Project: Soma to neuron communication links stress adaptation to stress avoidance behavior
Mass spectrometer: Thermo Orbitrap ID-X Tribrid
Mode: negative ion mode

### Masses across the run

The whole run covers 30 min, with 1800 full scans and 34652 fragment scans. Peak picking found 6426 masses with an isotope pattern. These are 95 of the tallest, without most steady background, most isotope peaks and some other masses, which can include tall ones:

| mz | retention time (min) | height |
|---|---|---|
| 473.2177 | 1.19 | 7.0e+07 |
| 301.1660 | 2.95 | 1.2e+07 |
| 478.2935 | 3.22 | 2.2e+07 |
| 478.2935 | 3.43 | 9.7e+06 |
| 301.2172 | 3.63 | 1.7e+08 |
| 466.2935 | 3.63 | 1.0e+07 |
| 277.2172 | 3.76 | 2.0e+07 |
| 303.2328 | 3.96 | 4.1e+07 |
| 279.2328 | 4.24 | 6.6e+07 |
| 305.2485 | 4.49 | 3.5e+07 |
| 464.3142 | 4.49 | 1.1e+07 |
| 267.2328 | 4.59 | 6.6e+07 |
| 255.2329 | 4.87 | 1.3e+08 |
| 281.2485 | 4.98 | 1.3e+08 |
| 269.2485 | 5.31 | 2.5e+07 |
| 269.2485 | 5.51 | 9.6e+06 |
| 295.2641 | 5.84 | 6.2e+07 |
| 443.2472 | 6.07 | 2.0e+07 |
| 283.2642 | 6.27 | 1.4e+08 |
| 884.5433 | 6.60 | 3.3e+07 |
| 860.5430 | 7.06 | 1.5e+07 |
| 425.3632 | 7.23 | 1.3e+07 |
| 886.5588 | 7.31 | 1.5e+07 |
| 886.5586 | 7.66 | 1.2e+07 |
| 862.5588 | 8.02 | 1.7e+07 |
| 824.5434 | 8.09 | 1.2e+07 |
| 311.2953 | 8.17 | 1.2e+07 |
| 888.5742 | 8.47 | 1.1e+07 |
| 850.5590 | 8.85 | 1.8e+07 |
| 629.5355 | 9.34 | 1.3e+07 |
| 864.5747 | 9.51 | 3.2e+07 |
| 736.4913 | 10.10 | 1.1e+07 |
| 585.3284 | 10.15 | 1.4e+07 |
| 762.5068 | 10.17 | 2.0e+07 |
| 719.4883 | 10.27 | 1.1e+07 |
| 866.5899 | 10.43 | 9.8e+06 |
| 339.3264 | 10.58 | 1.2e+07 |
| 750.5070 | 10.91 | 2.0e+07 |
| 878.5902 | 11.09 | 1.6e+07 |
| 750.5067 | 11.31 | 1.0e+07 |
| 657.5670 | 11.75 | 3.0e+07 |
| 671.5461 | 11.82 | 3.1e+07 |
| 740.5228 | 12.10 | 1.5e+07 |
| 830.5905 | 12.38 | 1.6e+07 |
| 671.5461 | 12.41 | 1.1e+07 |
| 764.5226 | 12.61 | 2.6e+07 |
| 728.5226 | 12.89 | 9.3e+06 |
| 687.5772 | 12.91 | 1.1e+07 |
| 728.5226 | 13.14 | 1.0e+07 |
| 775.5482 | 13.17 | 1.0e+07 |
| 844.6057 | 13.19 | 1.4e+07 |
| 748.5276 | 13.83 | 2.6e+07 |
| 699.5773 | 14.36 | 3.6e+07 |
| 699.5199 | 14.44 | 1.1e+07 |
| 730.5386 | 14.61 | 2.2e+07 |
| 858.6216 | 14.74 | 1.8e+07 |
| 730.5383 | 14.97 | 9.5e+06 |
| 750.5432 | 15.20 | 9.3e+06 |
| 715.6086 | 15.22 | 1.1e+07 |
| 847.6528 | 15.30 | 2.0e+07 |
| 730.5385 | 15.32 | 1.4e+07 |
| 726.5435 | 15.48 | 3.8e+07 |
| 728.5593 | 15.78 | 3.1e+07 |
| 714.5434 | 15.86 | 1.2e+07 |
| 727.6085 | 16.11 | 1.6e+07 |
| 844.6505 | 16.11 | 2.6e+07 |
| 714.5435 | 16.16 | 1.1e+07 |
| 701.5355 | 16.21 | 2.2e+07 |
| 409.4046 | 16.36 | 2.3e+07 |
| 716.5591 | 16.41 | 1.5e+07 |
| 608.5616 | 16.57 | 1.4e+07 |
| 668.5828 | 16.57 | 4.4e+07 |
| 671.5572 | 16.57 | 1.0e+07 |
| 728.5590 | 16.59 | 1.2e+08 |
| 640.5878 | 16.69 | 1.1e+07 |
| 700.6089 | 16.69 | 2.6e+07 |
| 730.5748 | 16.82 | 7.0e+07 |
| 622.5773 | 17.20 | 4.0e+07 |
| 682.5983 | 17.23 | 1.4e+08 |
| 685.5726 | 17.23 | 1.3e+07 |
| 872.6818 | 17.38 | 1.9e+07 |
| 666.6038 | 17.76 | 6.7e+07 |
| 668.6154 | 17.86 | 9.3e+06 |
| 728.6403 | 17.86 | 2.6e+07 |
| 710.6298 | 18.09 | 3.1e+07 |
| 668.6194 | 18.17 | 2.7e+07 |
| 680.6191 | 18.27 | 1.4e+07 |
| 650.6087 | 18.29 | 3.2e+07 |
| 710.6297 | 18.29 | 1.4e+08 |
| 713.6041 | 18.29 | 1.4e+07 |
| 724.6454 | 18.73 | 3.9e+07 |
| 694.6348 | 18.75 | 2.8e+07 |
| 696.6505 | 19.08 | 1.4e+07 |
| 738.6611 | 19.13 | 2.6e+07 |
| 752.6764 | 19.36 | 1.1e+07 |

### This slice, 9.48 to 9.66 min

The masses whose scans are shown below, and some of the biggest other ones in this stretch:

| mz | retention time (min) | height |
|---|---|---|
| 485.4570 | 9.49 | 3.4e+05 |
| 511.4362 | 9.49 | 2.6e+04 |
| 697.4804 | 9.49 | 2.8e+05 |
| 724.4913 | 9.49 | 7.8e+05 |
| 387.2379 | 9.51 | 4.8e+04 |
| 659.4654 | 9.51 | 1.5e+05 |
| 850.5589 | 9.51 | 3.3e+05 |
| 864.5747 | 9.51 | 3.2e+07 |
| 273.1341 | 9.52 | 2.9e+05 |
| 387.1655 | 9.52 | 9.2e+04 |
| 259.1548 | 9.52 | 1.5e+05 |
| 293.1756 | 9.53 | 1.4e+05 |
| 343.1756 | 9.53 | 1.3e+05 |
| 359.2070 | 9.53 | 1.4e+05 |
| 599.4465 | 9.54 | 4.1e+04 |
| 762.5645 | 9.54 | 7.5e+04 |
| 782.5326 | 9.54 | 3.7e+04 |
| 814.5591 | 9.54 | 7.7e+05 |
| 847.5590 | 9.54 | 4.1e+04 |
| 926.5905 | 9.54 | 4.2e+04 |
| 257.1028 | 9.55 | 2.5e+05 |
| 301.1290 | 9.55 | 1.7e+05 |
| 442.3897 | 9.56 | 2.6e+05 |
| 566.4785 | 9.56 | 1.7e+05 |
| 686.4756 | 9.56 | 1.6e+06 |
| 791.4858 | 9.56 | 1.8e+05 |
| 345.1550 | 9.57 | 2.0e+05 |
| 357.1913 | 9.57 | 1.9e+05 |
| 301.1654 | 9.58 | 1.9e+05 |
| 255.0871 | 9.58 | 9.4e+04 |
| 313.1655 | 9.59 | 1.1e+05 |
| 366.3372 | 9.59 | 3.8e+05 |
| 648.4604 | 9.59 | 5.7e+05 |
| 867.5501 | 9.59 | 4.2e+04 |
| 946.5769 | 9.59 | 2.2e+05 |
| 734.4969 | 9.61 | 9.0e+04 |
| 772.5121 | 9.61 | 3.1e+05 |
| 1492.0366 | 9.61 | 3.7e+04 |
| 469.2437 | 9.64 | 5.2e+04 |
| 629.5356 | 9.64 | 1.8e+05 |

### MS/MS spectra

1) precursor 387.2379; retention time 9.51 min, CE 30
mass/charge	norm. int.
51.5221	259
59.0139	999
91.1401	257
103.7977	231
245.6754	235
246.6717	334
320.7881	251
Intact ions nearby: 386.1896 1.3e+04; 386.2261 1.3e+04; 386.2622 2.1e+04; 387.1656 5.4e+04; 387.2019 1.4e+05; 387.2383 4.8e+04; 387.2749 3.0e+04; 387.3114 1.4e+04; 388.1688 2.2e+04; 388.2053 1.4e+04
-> The ion is C20H35O7-. This ion alone may not settle the call. Some main peaks are unassigned, so the spectrum may be mixed. The spectrum may be mixed.

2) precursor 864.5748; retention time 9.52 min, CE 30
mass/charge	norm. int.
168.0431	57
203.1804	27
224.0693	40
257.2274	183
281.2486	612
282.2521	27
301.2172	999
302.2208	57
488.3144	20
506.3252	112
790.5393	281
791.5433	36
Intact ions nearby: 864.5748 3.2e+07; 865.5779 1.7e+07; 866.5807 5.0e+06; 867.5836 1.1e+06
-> The fragments point to phosphatidylcholine: PC 18:1_20:5, C46H80NO8P, [M+CH3COO]-. Double-bond positions are not determined.
Fragment ions: 168.0431: C4H11NO4P-; 257.2274: C19H29-; 281.2486: C18H33O2-; 301.2172: C20H29O2-; 506.3252: C25H49NO7P-; 790.5393: C45H77NO8P- (loss of C3H6O2)

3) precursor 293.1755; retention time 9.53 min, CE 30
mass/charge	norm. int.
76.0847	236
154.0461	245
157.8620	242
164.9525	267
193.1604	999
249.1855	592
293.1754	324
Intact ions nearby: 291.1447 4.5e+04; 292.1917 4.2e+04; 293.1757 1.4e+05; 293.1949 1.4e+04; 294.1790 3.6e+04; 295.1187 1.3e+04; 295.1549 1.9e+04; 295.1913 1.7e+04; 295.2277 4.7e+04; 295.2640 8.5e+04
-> The ion is C17H25O4-. Confidence 0.94.
Fragment ions: 193.1604: C13H21O- (loss of C4H4O3); 249.1855: C16H25O2- (loss of CO2); 293.1754: C17H25O4- (precursor)
Structure candidates for C17H26O4 [M-H]-, most likely first: CC(C(=O)O)C(=O)OC1(C(C)C)C2CC3CC(C2)CC1C3: 8%; CC(C(=O)O)C(=O)OC(C)(C)C1CC2CC1C1CCCC21: 3%; not listed: 89%

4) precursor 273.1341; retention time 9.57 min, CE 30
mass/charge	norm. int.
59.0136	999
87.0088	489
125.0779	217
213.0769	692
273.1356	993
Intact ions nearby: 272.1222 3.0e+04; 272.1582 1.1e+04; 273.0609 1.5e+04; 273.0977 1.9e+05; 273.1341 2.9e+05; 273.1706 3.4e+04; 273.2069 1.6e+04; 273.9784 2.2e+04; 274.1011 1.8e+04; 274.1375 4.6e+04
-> The ion is C13H21O6-. Confidence 0.99.
Fragment ions: 59.0136: C2H3O2-; 87.0088: C3H3O3- (loss of C10H18O3); 213.0769: C10H13O5- (loss of C3H8O); 273.1356: C13H21O6- (precursor)

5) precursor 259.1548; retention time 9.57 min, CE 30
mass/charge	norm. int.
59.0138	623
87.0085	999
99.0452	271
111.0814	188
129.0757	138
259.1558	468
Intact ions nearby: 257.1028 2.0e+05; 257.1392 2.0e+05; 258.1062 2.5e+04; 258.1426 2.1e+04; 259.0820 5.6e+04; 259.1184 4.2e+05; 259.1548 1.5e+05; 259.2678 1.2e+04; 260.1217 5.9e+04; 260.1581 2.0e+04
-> The ion is C13H23O5-. Confidence 0.99.
Fragment ions: 59.0138: C2H3O2-; 87.0085: C3H3O3- (loss of C10H20O2); 99.0452: C5H7O2- (loss of C8H16O3); 111.0814: C7H11O- (loss of C6H12O4); 259.1558: C13H23O5- (precursor)

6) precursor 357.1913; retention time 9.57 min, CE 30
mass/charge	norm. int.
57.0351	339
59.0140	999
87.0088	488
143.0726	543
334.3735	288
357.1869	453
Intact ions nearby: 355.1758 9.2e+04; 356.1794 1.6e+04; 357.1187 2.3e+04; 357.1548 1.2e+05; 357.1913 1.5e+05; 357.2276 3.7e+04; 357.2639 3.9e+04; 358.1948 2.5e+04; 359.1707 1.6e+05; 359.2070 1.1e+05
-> The ion is C18H29O7-. Confidence 0.91.
Fragment ions: 57.0351: C3H5O-; 59.0140: C2H3O2-; 87.0088: C3H3O3-

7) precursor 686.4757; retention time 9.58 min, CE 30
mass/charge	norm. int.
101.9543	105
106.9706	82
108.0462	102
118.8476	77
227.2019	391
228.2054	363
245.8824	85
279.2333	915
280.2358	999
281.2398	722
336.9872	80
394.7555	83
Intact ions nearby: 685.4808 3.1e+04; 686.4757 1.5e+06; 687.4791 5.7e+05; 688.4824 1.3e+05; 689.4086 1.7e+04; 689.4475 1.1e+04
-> The ion is C37H69NO8P-. Confidence 0.99. Likely class: Glycerophospholipids.
Fragment ions: 108.0462: C6H6NO-; 227.2019: C14H27O2-; 279.2333: C18H31O2-

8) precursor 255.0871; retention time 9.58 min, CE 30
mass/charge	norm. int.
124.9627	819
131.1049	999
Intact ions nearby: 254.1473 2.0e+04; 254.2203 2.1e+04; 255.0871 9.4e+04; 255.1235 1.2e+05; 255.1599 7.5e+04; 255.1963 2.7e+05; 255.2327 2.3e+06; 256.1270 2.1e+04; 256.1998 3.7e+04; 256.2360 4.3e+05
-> Ion formula probably C12H15O6-. A better scan would help confirm this. The spectrum may be mixed.

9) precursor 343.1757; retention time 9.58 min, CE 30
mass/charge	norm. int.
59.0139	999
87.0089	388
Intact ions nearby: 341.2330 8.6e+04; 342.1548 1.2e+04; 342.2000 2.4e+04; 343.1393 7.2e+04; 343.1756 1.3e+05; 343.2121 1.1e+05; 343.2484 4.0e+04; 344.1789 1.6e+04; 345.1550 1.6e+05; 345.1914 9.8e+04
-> The ion is C17H27O7-. Confidence 0.99.
Fragment ions: 59.0139: C2H3O2-; 87.0089: C3H3O3-

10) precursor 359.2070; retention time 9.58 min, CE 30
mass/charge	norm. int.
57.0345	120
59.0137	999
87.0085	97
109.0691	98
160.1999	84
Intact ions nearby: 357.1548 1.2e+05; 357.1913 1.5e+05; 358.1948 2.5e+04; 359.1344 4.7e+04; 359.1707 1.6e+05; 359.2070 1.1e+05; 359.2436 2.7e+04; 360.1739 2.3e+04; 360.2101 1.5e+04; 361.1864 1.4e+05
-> The ion is C18H31O7-. Confidence 0.98.
Fragment ions: 57.0345: C3H5O-; 59.0137: C2H3O2-; 87.0085: C3H3O3-

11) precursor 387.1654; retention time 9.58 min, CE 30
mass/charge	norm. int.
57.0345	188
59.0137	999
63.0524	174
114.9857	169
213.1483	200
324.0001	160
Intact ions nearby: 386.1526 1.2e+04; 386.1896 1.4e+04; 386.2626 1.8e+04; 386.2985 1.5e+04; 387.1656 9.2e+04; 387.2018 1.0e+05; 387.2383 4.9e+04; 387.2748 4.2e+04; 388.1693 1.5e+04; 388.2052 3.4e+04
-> Ion formula probably C18H27O9-. Confidence 0.82. The spectrum may be mixed.
Fragment ions: 57.0345: C3H5O-; 59.0137: C2H3O2-

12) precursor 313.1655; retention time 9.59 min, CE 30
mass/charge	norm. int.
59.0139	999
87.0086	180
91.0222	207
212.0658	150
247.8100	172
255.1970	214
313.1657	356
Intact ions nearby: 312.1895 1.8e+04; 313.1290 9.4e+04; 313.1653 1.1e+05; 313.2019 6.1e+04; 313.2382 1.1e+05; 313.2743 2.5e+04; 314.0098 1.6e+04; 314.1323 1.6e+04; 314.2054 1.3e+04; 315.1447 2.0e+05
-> Ion formula probably C16H25O6-. A better scan would help confirm this. Confidence 0.76. The spectrum may be mixed.
Fragment ions: 59.0139: C2H3O2-; 87.0086: C3H3O3-; 313.1657: C16H25O6- (precursor)

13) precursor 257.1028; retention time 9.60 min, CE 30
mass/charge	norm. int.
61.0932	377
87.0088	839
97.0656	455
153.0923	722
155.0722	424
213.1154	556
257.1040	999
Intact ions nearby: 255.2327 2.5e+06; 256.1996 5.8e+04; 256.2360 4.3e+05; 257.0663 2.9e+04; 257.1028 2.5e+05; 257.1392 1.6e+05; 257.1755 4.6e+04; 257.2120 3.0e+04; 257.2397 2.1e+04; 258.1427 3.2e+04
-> The ion is C12H17O6-. Confidence 0.99.
Fragment ions: 87.0088: C3H3O3- (loss of C9H14O3); 97.0656: C6H9O- (loss of C6H8O5); 153.0923: C9H13O2- (loss of C3H4O4); 155.0722: C8H11O3- (loss of C4H6O3); 257.1040: C12H17O6- (precursor)

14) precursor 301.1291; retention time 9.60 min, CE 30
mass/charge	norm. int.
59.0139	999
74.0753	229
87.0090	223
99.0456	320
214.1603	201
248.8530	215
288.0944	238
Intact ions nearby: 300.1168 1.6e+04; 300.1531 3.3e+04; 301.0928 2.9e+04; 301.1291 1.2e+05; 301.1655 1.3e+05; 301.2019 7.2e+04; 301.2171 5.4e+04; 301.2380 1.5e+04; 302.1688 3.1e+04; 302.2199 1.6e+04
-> Ion formula probably C14H21O7-. Confidence 0.87. The spectrum may be mixed.
Fragment ions: 59.0139: C2H3O2-; 87.0090: C3H3O3-; 99.0456: C5H7O2-

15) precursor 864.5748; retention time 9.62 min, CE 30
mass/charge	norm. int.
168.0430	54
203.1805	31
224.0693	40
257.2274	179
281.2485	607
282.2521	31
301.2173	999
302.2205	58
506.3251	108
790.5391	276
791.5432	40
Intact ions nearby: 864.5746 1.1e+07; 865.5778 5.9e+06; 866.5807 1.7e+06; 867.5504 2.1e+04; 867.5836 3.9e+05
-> phosphatidylcholine; PC 18:1_20:5; C46H80NO8P; [M+CH3COO]-. Chain lengths come from the fragments; sn-positions and double-bond positions are open.
Fragment ions: 168.0430: C4H11NO4P-; 257.2274: C19H29-; 281.2485: C18H33O2-; 301.2173: C20H29O2-; 506.3251: C25H49NO7P-; 790.5391: C45H77NO8P- (loss of C3H6O2)

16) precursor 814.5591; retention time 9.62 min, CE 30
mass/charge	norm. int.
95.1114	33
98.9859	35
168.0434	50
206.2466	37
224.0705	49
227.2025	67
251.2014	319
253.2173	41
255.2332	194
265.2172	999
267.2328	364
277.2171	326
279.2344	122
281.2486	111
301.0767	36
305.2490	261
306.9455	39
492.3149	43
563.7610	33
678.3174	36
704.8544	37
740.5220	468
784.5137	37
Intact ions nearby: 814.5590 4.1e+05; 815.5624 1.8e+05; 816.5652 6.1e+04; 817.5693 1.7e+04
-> Level 3: PC 34:3 | C42H78NO8P | [M+CH3COO]-.
Fragment ions: 168.0434: C4H11NO4P-; 227.2025: C14H27O2-; 251.2014: C16H27O2-; 253.2173: C16H29O2-; 255.2332: C16H31O2-; 265.2172: C17H29O2-; 267.2328: C17H31O2-; 277.2171: C18H29O2-; 281.2486: C18H33O2-; 305.2490: C20H33O2-; 740.5220: C41H75NO8P- (loss of C3H6O2)

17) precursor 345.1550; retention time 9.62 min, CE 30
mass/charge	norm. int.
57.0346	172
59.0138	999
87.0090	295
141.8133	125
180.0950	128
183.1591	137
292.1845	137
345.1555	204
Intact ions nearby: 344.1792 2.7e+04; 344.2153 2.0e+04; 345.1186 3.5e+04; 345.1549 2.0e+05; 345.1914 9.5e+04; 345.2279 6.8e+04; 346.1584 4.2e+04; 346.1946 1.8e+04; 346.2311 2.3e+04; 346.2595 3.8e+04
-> The ion is C16H25O8-. Confidence 0.97.
Fragment ions: 57.0346: C3H5O-; 59.0138: C2H3O2-; 87.0090: C3H3O3-; 180.0950: C14H12-•; 345.1555: C16H25O8- (precursor)

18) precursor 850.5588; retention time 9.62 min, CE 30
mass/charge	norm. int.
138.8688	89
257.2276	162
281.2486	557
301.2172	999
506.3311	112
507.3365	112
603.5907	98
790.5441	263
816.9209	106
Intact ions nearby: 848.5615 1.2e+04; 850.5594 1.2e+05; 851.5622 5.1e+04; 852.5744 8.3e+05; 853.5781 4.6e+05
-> C47H81NO10P-; most likely C46H80NO8P as [M+HCOO]-. No structure assigned. Confidence 0.98. Likely class: Glycerophospholipids.
Fragment ions: 257.2276: C19H29-; 281.2486: C18H33O2-; 301.2172: C20H29O2-; 507.3365: C32H45NO4-•

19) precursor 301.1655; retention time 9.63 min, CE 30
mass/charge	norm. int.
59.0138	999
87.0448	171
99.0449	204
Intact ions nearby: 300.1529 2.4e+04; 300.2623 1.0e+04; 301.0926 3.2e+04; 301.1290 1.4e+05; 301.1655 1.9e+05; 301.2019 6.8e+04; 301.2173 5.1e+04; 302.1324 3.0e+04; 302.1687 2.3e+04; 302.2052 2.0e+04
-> The ion is C15H25O6-. Confidence 0.98.
Fragment ions: 59.0138: C2H3O2-; 87.0448: C4H7O2-; 99.0449: C5H7O2-

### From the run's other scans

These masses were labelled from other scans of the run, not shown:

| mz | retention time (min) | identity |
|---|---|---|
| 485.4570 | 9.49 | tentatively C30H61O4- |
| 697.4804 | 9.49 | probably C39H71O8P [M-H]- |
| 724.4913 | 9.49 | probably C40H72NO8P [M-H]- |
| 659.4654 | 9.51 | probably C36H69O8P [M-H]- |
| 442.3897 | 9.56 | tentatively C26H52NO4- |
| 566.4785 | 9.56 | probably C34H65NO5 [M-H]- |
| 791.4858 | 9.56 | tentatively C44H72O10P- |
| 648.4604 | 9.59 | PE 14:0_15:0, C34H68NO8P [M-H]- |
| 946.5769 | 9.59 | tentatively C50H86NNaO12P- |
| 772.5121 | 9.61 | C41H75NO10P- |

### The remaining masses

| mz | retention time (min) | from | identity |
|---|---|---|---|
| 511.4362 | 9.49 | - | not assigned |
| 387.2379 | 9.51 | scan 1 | probably C20H35O7- (the spectrum may be mixed) |
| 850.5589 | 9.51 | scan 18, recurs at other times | probably C46H80NO8P [M+HCOO]- (perhaps background, or a peak's tail) |
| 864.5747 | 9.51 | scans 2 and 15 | PC 18:1_20:5, C46H80NO8P [M+CH3COO]- |
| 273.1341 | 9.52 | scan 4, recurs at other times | C13H21O6- (perhaps background, or a peak's tail) |
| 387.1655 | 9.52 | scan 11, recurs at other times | tentatively C18H27O9- (the spectrum may be mixed) (perhaps background, or a peak's tail) |
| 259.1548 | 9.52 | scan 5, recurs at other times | C13H23O5- (perhaps background, or a peak's tail) |
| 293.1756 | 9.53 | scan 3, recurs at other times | C17H25O4- (perhaps background, or a peak's tail) |
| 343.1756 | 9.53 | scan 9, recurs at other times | C17H27O7- (perhaps background, or a peak's tail) |
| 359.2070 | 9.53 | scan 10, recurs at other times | C18H31O7- (perhaps background, or a peak's tail) |
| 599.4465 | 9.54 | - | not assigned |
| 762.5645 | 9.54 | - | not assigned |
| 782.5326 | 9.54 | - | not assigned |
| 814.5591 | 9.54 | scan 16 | PC 34:3, C42H78NO8P [M+CH3COO]- |
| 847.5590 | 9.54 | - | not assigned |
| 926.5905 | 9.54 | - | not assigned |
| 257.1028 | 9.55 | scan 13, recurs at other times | C12H17O6- (perhaps background, or a peak's tail) |
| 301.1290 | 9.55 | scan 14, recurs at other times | tentatively C14H21O7- (the spectrum may be mixed) (perhaps background, or a peak's tail) |
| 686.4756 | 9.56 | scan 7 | C37H69NO8P- |
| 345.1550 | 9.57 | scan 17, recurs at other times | C16H25O8- (perhaps background, or a peak's tail) |
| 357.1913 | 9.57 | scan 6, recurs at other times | C18H29O7- (perhaps background, or a peak's tail) |
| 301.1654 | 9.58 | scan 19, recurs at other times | C15H25O6- (perhaps background, or a peak's tail) |
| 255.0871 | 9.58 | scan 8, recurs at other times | tentatively C12H15O6- (the spectrum may be mixed) (perhaps background, or a peak's tail) |
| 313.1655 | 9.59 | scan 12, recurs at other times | tentatively C16H25O6- (the spectrum may be mixed) (perhaps background, or a peak's tail) |
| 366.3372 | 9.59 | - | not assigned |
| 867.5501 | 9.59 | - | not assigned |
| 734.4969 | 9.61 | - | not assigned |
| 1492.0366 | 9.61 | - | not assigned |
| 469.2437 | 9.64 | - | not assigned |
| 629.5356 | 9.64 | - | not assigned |